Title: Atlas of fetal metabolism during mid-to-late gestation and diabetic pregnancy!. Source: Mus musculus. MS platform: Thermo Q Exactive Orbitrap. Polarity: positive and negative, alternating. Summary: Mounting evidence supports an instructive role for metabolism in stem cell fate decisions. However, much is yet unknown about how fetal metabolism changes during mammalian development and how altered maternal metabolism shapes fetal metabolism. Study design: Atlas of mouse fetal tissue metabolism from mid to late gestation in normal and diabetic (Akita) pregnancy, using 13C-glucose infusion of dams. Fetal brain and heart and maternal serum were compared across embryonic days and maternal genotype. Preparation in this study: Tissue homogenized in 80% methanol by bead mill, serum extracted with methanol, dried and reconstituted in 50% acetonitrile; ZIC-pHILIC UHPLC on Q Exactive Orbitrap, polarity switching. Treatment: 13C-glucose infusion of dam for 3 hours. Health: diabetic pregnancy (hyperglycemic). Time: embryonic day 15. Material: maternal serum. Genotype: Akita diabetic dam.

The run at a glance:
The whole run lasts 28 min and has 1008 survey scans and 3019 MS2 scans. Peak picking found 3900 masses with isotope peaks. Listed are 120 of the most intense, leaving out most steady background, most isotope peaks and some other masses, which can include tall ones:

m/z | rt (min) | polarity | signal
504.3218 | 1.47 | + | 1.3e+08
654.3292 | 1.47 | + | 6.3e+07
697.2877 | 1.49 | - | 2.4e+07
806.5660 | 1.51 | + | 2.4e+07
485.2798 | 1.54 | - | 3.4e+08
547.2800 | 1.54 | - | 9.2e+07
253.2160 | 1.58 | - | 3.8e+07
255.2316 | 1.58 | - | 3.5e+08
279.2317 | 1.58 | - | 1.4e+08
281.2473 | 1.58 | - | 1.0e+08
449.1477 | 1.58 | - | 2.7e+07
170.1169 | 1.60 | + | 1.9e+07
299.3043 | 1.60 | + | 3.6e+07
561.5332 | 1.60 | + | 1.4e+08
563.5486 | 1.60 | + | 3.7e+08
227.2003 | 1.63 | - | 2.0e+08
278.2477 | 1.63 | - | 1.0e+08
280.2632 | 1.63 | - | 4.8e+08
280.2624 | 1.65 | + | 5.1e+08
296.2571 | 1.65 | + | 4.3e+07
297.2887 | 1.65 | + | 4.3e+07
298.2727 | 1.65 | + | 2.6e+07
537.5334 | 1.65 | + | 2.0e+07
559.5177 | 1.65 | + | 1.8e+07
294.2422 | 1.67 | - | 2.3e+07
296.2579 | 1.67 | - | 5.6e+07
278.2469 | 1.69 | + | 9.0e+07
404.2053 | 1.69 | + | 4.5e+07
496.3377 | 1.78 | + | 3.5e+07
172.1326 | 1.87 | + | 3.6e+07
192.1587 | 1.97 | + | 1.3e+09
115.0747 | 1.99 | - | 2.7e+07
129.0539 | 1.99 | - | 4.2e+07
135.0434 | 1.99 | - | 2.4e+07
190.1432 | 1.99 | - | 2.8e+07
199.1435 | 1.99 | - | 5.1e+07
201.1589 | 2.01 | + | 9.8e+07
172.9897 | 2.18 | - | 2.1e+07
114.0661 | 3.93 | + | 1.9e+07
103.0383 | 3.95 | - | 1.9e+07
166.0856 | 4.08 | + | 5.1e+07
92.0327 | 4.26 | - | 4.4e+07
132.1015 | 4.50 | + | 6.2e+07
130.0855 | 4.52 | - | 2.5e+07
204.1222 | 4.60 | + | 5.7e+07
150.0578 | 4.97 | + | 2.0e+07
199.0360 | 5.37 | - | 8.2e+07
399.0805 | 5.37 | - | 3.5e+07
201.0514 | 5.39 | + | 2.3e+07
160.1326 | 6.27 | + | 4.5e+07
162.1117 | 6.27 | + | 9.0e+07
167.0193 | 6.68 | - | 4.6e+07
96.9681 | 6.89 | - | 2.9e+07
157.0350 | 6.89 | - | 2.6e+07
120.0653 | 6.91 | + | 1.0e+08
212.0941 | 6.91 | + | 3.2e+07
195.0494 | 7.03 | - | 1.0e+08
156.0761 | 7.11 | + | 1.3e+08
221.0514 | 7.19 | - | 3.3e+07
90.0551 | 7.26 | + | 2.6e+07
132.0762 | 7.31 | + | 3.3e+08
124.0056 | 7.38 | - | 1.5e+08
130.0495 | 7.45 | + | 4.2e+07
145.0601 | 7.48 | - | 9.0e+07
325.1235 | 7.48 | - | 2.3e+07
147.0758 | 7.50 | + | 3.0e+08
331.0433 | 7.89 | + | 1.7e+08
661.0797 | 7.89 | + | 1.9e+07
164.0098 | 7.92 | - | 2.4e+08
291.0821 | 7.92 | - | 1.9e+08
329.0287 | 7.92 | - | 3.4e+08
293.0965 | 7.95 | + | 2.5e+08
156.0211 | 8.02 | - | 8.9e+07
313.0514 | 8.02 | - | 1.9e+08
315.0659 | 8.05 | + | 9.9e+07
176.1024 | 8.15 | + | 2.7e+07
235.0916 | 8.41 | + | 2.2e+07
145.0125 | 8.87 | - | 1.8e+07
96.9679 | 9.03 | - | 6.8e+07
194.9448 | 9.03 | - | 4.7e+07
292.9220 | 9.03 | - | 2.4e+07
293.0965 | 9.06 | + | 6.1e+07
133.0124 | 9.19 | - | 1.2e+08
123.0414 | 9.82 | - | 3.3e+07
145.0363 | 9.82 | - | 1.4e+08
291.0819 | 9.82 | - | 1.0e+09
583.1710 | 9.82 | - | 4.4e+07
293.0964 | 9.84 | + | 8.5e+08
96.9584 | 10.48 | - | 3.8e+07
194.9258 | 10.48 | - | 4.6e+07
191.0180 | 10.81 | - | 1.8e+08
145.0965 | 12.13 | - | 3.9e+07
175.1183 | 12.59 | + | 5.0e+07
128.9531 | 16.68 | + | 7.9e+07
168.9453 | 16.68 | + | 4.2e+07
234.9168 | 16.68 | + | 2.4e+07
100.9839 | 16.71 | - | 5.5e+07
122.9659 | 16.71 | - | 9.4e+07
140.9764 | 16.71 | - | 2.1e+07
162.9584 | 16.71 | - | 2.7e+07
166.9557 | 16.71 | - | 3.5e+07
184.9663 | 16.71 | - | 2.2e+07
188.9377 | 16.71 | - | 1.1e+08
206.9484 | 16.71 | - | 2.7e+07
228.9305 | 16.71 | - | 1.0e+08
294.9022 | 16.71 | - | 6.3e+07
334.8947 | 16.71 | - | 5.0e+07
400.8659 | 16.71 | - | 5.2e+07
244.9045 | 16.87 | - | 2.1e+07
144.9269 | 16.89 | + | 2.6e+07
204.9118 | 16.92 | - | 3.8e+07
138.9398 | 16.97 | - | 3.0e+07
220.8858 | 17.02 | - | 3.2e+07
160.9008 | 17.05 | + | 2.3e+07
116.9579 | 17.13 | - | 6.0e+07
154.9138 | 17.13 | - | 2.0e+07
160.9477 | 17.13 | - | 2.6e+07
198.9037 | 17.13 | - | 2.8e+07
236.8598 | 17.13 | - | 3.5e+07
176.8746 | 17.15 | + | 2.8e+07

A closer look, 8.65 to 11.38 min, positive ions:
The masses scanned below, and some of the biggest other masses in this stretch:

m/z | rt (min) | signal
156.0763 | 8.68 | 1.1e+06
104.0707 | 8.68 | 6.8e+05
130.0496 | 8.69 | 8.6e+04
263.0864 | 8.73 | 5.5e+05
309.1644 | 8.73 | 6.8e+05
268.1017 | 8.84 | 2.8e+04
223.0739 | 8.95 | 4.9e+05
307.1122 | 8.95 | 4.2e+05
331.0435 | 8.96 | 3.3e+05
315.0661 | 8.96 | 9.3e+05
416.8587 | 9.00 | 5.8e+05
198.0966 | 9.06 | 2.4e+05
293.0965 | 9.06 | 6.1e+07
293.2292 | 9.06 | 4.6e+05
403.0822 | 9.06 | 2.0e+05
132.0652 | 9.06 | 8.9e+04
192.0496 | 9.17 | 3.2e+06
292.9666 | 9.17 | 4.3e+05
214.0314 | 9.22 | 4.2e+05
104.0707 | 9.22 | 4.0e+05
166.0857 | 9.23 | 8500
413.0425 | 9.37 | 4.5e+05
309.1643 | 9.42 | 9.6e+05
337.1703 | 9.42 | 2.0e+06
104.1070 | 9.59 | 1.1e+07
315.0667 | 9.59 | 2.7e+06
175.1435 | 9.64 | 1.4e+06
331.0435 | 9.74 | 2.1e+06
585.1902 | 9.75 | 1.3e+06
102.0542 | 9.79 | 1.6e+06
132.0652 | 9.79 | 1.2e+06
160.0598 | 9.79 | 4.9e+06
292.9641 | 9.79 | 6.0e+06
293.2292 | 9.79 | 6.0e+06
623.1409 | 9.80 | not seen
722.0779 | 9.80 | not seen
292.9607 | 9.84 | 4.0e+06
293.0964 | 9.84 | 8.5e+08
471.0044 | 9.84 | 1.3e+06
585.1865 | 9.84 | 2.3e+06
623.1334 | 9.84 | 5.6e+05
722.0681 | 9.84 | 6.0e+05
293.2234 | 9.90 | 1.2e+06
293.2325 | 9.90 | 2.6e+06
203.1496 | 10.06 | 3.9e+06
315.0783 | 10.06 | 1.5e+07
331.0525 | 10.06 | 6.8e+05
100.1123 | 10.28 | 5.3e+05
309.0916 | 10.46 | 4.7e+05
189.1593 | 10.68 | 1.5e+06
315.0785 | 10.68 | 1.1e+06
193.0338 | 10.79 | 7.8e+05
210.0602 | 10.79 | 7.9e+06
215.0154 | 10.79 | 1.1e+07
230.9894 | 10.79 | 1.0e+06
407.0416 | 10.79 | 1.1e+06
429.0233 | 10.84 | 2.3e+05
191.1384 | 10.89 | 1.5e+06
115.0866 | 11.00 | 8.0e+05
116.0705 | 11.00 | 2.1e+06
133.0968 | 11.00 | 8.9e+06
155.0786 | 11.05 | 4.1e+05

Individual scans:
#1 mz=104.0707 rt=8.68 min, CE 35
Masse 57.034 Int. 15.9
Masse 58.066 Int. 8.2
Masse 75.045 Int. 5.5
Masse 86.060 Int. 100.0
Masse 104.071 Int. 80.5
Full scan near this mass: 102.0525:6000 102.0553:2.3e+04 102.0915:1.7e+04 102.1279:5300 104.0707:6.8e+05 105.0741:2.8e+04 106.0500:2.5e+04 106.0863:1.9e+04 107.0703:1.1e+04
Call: Precursor loses H2O to 86.060. Fragments: 86.060 C4H8NO+, 57.034 C3H5O+. [M+H]+ of C4H9NO2; best candidate, uncertain: 3-aminoisobutanoic acid, CC(CN)C(=O)O. Estimated probability 0.62.
Candidates for C4H9NO2 [M+H]+, with the chance of each:
  0.62 3-aminoisobutanoic acid, CC(CN)C(=O)O
  0.38 other

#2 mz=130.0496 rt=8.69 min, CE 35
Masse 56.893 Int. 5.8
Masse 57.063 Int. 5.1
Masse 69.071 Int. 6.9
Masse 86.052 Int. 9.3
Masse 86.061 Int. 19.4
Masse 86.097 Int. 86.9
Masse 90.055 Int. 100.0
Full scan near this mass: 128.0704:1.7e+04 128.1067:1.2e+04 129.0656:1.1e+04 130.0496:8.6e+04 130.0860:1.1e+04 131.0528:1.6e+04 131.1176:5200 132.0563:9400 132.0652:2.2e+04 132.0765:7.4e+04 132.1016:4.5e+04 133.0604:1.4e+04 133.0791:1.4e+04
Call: Precursor loses CO2 to 86.061. Low-mass fragments fit 90.055 C3H8NO2+, 86.061 C4H8NO+.

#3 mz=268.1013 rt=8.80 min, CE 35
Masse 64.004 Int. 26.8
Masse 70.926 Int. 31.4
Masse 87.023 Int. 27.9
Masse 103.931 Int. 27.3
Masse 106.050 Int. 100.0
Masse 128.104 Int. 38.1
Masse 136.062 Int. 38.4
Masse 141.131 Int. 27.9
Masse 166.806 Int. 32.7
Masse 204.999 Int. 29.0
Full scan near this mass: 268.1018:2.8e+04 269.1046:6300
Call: Precursor loses C6H10O5 to 106.050. Tentative composition C9H18NO8+. Some main peaks are unassigned, so the spectrum may be mixed.

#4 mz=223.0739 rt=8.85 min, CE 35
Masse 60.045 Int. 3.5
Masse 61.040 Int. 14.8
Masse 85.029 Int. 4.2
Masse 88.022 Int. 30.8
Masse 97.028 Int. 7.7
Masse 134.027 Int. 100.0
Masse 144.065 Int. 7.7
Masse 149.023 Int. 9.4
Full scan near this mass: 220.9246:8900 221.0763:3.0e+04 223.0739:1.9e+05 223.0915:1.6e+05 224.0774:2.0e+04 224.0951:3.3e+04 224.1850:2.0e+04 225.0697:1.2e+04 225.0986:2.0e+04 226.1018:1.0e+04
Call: Likely Cystathionine, NC(CCSCC(N)C(=O)O)C(=O)O (C7H14N2O4S, [M+H]+). Estimated probability 0.88. Likely class: Carboxylic acids and derivatives.
Candidates for C7H14N2O4S [M+H]+, with the chance of each:
  0.88 Cystathionine, NC(CCSCC(N)C(=O)O)C(=O)O
  0.12 other

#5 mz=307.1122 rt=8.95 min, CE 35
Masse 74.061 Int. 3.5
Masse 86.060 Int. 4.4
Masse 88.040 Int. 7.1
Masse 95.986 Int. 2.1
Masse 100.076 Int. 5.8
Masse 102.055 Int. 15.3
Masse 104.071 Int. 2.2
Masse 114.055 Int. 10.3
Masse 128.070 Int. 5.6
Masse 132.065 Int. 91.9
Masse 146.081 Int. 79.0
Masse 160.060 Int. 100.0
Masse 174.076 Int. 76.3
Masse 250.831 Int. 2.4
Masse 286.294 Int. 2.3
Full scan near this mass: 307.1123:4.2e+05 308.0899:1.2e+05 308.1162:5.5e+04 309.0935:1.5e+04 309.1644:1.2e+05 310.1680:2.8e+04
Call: Fragment formulas: 174.076 C7H12NO4+, 160.060 C6H10NO4+, 146.081 C6H12NO3+, 132.065 C5H10NO3+, 114.055 C5H8NO2+, 102.055 C4H8NO2+. C11H19N2O8+; most likely C11H18N2O8 as [M+H]+. No structure assigned. Estimated probability 1.00. Likely class: Carboxylic acids and derivatives.
Candidates for C11H18N2O8 [M+H]+, with the chance of each:
  0.14 CC(C(=O)O)N(CCN(CC(=O)O)CC(=O)O)CC(=O)O
  0.04 COC(=O)CN(CCN(CC(=O)O)CC(=O)O)CC(=O)O (in silico)
  0.03 CC(CN(CC(=O)O)CC(=O)O)N(CC(=O)O)CC(=O)O
  0.79 other

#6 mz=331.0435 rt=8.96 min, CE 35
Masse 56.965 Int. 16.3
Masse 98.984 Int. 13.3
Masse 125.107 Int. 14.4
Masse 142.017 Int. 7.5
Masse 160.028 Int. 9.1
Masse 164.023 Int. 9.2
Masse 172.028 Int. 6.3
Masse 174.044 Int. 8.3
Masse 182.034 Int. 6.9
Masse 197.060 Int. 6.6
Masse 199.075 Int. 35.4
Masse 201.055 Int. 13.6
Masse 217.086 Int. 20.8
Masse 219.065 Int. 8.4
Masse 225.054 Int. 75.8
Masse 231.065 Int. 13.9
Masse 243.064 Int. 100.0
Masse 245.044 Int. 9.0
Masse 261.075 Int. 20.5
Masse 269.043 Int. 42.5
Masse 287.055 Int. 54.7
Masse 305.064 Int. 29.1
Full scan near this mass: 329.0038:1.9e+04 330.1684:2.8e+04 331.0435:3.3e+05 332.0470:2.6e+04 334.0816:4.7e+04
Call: Precursor loses CO2 to 287.055. Low-mass fragments fit 125.107 C7H13N2+. Candidate ion formulas, none certain: C8H17N2O8P2+ 0.16.

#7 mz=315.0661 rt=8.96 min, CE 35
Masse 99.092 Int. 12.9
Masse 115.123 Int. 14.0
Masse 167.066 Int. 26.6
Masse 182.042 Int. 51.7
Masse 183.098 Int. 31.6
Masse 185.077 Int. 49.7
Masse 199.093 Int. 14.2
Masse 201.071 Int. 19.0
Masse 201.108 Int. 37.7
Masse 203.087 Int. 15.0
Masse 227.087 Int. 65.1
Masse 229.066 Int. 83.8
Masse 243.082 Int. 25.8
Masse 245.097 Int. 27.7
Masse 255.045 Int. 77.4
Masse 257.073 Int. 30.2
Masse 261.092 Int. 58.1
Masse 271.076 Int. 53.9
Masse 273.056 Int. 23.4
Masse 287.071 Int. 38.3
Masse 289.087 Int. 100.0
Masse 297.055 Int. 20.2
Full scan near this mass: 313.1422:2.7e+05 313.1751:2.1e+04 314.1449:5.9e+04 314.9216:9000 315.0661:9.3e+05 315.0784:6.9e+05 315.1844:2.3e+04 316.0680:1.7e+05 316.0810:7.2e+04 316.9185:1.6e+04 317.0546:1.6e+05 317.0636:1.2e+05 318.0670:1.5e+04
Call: Precursor loses CO to 287.071, CO2 to 271.076, C2H4O2 to 255.045, C3H2O3 to 229.066. Low-mass fragments fit 99.092 C5H11N2+.

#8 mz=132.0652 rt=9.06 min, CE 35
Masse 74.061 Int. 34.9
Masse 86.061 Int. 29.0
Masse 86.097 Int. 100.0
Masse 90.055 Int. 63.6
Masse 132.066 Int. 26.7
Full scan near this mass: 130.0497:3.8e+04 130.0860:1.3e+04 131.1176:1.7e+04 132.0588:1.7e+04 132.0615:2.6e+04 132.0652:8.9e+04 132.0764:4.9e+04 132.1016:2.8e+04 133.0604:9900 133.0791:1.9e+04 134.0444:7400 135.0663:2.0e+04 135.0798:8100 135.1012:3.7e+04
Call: Precursor loses C2H2O to 90.055. Assigned product ions: 90.055 C3H8NO2+, 74.061 C3H8NO+. Composition C5H10NO3+; not identified further. Estimated probability 1.00. Likely class: Carboxylic acids and derivatives. Possibly formed in the source. The spectrum may be mixed.

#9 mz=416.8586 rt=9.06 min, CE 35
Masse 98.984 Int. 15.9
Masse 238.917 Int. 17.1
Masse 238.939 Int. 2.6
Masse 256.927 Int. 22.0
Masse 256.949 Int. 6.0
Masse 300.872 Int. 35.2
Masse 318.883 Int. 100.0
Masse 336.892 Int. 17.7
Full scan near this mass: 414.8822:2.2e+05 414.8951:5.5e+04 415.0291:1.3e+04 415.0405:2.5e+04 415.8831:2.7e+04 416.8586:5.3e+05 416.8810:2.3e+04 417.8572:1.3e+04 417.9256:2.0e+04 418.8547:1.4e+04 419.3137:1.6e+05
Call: Likely inorganic or metal-containing ion. Estimated probability 0.80.

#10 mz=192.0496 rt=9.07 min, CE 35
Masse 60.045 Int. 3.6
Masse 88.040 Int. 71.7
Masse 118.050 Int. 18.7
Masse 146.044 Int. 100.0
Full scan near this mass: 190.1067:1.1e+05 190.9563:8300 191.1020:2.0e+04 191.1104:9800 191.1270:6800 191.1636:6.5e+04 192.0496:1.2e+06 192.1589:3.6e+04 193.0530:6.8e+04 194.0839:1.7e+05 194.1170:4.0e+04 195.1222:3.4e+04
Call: Precursor loses CH2O2 to 146.044, C2H2O3 to 118.050. Likely Nitrilotriacetic acid, O=C(O)CN(CC(=O)O)CC(=O)O (C6H9NO6, [M+H]+). Estimated probability 0.88. Likely class: Carboxylic acids and derivatives.
Candidates for C6H9NO6 [M+H]+, with the chance of each:
  0.88 Nitrilotriacetic acid, O=C(O)CN(CC(=O)O)CC(=O)O
  0.12 other

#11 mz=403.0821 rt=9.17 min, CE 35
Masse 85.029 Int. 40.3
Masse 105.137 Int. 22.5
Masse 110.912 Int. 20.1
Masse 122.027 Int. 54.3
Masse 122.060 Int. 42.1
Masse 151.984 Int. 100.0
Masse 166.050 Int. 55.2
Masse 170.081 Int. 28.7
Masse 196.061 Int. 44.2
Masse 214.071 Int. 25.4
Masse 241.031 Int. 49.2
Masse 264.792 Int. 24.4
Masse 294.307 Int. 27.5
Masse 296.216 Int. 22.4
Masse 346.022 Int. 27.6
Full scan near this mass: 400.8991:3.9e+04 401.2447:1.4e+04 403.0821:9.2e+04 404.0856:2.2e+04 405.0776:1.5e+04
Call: Precursor loses C6H10O5 to 241.031. Low-mass fragments fit 85.029 C4H5O2+. Candidate ion formulas, none certain: C14H20N4O6PS+ 0.09.

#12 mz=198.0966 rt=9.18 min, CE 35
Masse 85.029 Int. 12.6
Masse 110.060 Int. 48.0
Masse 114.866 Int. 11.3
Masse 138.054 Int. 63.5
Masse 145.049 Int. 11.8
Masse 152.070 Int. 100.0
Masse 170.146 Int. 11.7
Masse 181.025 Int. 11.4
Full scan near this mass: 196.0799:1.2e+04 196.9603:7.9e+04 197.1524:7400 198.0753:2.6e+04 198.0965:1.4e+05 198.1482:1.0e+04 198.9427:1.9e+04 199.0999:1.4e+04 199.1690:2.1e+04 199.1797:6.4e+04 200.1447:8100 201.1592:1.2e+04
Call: Tentative composition C6H16NO6+. A better scan would help confirm this. Some main peaks are unassigned, so the spectrum may be mixed.

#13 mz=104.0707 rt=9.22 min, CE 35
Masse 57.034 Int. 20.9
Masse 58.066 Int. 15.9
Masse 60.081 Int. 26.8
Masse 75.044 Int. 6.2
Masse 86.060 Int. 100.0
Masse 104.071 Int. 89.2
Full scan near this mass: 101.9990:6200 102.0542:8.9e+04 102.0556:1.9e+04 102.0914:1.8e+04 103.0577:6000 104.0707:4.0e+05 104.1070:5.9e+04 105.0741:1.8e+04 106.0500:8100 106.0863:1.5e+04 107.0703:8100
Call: Precursor loses H2O to 86.060, CO2 to 60.081, CH2O2 to 58.066. [M+H]+ of C4H9NO2; best candidate, uncertain: 3-aminoisobutanoic acid, CC(CN)C(=O)O. Estimated probability 0.62.
Candidates for C4H9NO2 [M+H]+, with the chance of each:
  0.62 3-aminoisobutanoic acid, CC(CN)C(=O)O
  0.38 other

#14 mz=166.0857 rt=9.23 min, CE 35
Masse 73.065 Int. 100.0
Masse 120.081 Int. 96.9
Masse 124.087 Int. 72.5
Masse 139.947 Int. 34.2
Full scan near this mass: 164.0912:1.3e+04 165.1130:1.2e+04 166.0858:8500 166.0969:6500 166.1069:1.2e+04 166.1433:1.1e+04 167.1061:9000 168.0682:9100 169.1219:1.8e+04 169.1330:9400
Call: Precursor loses CH2O2 to 120.081. C9H12NO2+; most likely C9H11NO2 as [M+H]+. No structure assigned. Estimated probability 0.84. The spectrum may be mixed.
Candidates for C9H11NO2 [M+H]+, with the chance of each:
  0.16 Phenylalanine, NC(Cc1ccccc1)C(=O)O
  0.84 other

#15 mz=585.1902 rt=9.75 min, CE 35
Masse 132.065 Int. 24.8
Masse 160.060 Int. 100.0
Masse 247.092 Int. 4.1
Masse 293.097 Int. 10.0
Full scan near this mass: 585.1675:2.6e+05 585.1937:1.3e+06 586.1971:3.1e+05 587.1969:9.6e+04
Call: Low-mass fragments fit 132.065 C5H10NO3+. Candidate ion formulas, none certain: C25H33N2O14+ 0.19.

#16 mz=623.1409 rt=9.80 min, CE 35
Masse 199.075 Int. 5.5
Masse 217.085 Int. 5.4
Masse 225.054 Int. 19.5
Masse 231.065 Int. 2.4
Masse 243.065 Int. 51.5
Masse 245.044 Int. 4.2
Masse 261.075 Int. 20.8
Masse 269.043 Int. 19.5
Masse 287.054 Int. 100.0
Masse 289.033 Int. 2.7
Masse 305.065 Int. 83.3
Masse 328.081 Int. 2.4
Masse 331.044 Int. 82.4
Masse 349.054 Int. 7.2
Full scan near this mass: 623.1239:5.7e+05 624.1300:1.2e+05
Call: Candidate ion formulas, none certain: C24H31O19+ 0.34.

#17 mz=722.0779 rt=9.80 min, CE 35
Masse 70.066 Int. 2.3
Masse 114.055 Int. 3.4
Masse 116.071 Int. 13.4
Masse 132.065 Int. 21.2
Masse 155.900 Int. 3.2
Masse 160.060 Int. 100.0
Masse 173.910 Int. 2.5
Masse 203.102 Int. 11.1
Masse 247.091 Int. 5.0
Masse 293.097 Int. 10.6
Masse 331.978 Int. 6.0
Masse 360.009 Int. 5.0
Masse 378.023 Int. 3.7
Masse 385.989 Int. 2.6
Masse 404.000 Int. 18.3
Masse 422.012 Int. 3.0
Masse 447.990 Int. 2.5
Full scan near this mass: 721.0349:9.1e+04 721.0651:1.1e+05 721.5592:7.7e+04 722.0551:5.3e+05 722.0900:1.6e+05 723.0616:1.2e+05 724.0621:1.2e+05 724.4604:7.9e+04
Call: Low-mass fragments fit 132.065 C5H10NO3+, 116.071 C5H10NO2+.

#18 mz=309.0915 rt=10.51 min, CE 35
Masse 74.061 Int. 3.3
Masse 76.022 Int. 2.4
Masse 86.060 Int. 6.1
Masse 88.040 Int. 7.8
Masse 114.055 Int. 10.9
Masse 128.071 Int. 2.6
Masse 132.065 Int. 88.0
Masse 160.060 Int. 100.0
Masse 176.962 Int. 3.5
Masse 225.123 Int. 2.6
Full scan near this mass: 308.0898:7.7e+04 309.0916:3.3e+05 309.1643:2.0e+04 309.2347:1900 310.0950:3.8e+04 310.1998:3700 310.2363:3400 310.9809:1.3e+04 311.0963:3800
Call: C10H17N2O9+; most likely C10H16N2O9 as [M+H]+. No structure assigned. Estimated probability 0.98. Likely class: Carboxylic acids and derivatives.
Candidates for C10H16N2O9 [M+H]+, with the chance of each:
  0.18 O=C(O)CN(CC[N+]([O-])(CC(=O)O)CC(=O)O)CC(=O)O (in silico)
  0.14 O=C(O)CN(CCN(CC(=O)O)C(O)C(=O)O)CC(=O)O
  0.68 other

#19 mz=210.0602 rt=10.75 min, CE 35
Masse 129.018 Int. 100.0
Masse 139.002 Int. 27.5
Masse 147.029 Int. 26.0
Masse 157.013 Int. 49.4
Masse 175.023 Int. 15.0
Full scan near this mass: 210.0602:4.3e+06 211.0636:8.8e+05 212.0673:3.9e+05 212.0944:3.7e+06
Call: C6H8O7, seen as [M+NH4]+. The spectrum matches Citric acid, O=C(O)CC(O)(CC(=O)O)C(=O)O (MSI level 2). Isomers are not excluded. Compound class: Organic acids and derivatives / Carboxylic acids and derivatives.

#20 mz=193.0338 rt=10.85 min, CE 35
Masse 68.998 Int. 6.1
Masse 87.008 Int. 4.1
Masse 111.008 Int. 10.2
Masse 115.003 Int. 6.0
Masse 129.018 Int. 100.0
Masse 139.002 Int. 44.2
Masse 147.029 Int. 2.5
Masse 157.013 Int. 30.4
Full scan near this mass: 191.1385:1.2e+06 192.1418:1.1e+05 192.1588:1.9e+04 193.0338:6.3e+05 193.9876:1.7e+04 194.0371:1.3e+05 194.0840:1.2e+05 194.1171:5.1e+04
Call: Comes out with scan 19, and the two masses fit one molecule, C6H8O7, as [M+NH4]+ there and [M+H]+ here. [M+H]+, C6H8O7, O=C(O)CC(O)(CC(=O)O)C(=O)O, Citric acid [level 2]. Class: Organic acids and derivatives / Carboxylic acids and derivatives.

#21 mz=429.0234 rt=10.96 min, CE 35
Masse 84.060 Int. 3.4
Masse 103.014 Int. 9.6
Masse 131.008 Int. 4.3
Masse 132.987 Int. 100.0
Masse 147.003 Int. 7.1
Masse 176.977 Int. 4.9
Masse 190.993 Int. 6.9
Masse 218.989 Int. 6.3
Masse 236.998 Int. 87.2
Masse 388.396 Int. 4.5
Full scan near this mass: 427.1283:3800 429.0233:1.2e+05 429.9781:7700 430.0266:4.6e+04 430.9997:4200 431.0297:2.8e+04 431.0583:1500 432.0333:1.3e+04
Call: No annotation.

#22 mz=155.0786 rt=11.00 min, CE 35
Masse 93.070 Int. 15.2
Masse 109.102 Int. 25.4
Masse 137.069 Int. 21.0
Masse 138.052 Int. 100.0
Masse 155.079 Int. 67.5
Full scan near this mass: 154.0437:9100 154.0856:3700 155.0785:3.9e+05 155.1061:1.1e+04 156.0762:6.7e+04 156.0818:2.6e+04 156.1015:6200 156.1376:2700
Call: Composition C5H12N2NaO2+; not identified further. Estimated probability 0.91.
Candidates for C5H12N2O2 [M+Na]+, with the chance of each:
  0.06 4-hydroxybutan-2-ylurea, CC(CCO)NC(N)=O (in silico)
  0.04 4,5-diaminovaleric acid, NCC(N)CCC(=O)O
  0.90 other

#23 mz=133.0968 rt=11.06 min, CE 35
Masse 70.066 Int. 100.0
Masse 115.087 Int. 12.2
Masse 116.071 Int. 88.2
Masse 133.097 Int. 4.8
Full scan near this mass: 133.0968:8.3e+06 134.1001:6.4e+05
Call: Precursor loses NH3 to 116.071, H2O to 115.087. Likely Ornithine, NCCCC(N)C(=O)O (C5H12N2O2, [M+H]+). Estimated probability 0.83. Likely class: Carboxylic acids and derivatives.
Candidates for C5H12N2O2 [M+H]+, with the chance of each:
  0.83 Ornithine, NCCCC(N)C(=O)O
  0.17 other

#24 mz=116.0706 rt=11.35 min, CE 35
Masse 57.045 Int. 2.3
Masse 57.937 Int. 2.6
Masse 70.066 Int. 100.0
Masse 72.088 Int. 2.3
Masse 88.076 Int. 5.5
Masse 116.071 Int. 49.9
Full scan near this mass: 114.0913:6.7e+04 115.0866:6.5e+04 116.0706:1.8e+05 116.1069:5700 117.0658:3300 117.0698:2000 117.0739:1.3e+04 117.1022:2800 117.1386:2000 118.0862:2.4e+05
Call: This mass peaks at the same time as that of scan 23, and the two masses fit one molecule, C5H12N2O2, as [M+H]+ there and [M+H-NH3]+ here. So this ion is probably C5H10NO2+.

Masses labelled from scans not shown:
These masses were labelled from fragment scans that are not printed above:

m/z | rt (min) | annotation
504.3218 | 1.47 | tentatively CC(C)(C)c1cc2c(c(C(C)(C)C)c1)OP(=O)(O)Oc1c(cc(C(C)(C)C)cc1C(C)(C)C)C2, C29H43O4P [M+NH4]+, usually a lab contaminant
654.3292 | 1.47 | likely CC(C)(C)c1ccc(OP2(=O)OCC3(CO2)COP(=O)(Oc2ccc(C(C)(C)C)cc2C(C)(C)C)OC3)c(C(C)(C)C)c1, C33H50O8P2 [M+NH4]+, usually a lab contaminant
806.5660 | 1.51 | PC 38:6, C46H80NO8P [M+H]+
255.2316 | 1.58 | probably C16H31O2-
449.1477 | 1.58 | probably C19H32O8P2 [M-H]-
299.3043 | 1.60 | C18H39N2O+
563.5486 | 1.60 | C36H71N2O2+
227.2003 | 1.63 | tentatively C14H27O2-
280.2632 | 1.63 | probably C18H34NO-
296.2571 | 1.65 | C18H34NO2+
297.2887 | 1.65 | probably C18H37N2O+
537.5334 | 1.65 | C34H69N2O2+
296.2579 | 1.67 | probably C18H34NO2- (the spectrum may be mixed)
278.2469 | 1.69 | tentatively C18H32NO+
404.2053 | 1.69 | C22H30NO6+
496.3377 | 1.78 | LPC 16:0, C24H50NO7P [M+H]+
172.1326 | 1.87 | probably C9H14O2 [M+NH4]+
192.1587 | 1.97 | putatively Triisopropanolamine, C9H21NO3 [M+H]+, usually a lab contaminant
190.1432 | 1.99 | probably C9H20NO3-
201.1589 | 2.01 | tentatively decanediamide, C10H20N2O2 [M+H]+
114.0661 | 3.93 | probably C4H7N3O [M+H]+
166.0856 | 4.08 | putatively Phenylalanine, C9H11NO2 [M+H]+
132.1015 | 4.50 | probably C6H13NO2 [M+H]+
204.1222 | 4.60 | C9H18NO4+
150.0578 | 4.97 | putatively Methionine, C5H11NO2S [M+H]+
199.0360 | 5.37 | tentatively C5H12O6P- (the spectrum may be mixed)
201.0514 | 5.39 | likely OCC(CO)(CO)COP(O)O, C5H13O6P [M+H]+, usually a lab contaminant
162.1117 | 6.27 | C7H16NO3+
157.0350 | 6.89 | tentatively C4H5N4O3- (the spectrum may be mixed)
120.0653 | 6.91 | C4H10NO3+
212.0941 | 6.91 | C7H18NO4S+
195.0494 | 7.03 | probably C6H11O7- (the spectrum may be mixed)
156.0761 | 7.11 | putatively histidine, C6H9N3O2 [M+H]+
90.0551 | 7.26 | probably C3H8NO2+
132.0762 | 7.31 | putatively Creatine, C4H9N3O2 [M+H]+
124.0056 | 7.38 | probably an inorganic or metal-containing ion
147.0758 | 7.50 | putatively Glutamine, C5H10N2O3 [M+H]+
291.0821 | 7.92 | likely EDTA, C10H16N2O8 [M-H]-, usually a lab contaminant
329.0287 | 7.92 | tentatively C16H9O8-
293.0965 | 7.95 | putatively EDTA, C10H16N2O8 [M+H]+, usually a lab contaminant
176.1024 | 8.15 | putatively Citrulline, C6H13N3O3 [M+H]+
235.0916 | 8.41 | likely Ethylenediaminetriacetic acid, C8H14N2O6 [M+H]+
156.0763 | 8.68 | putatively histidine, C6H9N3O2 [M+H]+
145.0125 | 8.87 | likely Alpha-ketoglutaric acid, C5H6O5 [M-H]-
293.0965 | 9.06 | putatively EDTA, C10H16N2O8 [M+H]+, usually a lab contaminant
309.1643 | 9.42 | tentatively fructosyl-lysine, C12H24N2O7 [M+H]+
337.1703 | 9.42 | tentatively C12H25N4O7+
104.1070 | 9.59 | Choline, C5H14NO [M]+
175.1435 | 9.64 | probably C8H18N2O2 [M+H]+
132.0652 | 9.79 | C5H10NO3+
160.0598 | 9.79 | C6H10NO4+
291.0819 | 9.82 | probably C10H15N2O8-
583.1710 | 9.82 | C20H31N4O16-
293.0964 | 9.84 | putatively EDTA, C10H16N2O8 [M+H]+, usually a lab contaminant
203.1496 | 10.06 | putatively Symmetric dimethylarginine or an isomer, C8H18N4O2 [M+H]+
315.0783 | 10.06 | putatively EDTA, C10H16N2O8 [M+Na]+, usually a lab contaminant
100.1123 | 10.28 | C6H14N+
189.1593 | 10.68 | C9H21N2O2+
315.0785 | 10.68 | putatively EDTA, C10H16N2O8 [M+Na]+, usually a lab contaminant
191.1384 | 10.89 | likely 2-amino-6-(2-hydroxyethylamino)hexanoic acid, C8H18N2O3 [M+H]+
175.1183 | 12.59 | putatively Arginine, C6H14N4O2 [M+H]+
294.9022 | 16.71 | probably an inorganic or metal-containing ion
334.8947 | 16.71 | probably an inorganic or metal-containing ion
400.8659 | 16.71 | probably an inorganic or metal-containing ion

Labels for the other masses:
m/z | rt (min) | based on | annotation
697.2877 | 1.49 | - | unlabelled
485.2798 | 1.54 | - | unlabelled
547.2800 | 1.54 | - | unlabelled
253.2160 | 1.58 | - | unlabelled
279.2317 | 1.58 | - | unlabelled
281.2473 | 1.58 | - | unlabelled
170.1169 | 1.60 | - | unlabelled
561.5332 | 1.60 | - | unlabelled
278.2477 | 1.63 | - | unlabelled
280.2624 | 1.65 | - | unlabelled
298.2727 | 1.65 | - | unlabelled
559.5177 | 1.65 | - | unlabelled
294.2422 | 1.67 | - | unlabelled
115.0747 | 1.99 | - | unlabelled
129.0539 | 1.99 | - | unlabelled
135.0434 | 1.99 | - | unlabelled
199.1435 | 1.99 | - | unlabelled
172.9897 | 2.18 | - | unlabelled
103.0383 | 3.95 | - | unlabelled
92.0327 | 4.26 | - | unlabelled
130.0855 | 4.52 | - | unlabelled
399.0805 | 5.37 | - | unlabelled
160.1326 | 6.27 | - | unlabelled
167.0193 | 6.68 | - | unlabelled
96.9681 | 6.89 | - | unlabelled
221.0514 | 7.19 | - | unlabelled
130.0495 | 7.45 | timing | probably [M+H-NH3]+ of the molecule that gives 147.0758 (putatively Glutamine)
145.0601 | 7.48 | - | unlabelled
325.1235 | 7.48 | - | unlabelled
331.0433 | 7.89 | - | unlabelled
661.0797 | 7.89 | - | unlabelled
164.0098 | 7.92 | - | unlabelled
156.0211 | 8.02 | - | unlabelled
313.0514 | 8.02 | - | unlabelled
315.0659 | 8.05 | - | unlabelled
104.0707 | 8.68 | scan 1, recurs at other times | tentatively 3-aminoisobutanoic acid, C4H9NO2 [M+H]+ (perhaps background, or a peak's tail)
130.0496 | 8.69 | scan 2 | unlabelled
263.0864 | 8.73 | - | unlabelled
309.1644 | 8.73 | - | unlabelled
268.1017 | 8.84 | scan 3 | tentatively C9H18NO8+ (the spectrum may be mixed)
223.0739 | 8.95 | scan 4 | likely Cystathionine, C7H14N2O4S [M+H]+
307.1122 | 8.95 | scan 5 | probably C11H18N2O8 [M+H]+
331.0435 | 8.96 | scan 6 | unlabelled
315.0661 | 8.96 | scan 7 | unlabelled
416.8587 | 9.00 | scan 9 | probably an inorganic or metal-containing ion
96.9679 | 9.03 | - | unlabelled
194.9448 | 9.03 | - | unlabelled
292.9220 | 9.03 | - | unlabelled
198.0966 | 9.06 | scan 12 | tentatively C6H16NO6+ (the spectrum may be mixed)
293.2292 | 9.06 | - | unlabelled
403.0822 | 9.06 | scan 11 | unlabelled
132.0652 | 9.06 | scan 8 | C5H10NO3+ (the spectrum may be mixed)
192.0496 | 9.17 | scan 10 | likely Nitrilotriacetic acid, C6H9NO6 [M+H]+, usually a lab contaminant
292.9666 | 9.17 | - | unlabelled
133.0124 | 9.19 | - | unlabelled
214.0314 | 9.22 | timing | probably [M+Na]+ of the molecule that gives 192.0496 (likely Nitrilotriacetic acid), usually a lab contaminant
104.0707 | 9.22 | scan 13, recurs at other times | tentatively 3-aminoisobutanoic acid, C4H9NO2 [M+H]+ (perhaps background, or a peak's tail)
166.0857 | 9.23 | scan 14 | probably C9H11NO2 [M+H]+ (the spectrum may be mixed)
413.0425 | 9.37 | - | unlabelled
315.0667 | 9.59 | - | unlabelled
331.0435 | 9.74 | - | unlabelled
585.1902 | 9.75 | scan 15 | unlabelled
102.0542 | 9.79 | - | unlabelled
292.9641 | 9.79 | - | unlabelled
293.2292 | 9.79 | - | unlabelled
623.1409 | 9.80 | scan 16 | unlabelled
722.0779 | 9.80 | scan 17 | unlabelled
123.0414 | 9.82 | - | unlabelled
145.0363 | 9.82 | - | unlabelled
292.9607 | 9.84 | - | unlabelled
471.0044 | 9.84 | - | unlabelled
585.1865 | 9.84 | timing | probably [2M+H]+ of the molecule that gives 293.0964 (putatively EDTA), usually a lab contaminant
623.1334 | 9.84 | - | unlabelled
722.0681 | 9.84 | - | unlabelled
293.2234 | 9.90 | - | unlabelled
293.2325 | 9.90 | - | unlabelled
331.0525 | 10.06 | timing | probably [M+K]+ of the molecule that gives 315.0783 (putatively EDTA), usually a lab contaminant
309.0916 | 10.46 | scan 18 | probably C10H16N2O9 [M+H]+
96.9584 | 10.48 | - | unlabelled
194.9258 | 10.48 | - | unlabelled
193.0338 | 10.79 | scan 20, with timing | probably [M+H]+ of the molecule that gives 210.0602 (putatively Citric acid)
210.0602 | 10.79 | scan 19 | putatively Citric acid, C6H8O7 [M+NH4]+
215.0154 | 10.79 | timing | probably [M+Na]+ of the molecule that gives 210.0602 (putatively Citric acid)
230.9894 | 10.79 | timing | probably [M+K]+ of the molecule that gives 210.0602 (putatively Citric acid)
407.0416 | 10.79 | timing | probably [2M+Na]+ of the molecule that gives 210.0602 (putatively Citric acid)
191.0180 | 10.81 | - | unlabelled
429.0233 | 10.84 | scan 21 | unlabelled
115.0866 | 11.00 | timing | probably [M+H-H2O]+ of the molecule that gives 133.0968 (likely Ornithine)
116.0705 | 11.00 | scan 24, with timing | probably [M+H-NH3]+ of the molecule that gives 133.0968 (likely Ornithine)
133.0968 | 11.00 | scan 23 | likely Ornithine, C5H12N2O2 [M+H]+
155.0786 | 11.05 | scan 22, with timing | probably [M+Na]+ of the molecule that gives 133.0968 (likely Ornithine)
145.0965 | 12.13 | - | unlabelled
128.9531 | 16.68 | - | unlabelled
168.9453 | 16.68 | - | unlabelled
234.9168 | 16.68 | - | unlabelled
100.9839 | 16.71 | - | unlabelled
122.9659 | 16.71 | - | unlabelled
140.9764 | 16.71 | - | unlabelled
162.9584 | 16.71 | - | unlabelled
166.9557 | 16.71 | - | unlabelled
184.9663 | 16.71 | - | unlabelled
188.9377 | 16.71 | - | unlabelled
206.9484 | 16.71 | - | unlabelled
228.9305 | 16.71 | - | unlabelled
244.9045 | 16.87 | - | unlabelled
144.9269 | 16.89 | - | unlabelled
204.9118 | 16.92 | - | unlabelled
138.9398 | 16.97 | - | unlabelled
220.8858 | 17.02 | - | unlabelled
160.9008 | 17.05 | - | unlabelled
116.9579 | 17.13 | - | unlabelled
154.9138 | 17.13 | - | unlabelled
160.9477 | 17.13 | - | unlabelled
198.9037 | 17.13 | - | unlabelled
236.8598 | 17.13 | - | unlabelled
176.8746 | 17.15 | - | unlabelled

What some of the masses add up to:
- At 7.50 min, 2 masses probably come from one molecule, putatively Glutamine (C5H10N2O3): 147.0758 [M+H]+ and 130.0495 [M+H-NH3]+.
- At 9.17 min, 2 masses probably come from one molecule, likely Nitrilotriacetic acid (C6H9NO6), usually a lab contaminant: 192.0496 [M+H]+ and 214.0314 [M+Na]+.
- At 9.84 min, 2 masses probably come from one molecule, putatively EDTA (C10H16N2O8), usually a lab contaminant: 293.0964 [M+H]+ and 585.1865 [2M+H]+.
- At 10.06 min, 2 masses probably come from one molecule, putatively EDTA (C10H16N2O8), usually a lab contaminant: 315.0783 [M+Na]+ and 331.0525 [M+K]+.
- At 10.79 min, 5 masses probably come from one molecule, putatively Citric acid (C6H8O7): 210.0602 [M+NH4]+, 193.0338 [M+H]+, 215.0154 [M+Na]+, 230.9894 [M+K]+ and 407.0416 [2M+Na]+.
- At 11.00 min, 4 masses probably come from one molecule, likely Ornithine (C5H12N2O2): 133.0968 [M+H]+, 155.0786 [M+Na]+, 115.0866 [M+H-H2O]+ and 116.0705 [M+H-NH3]+.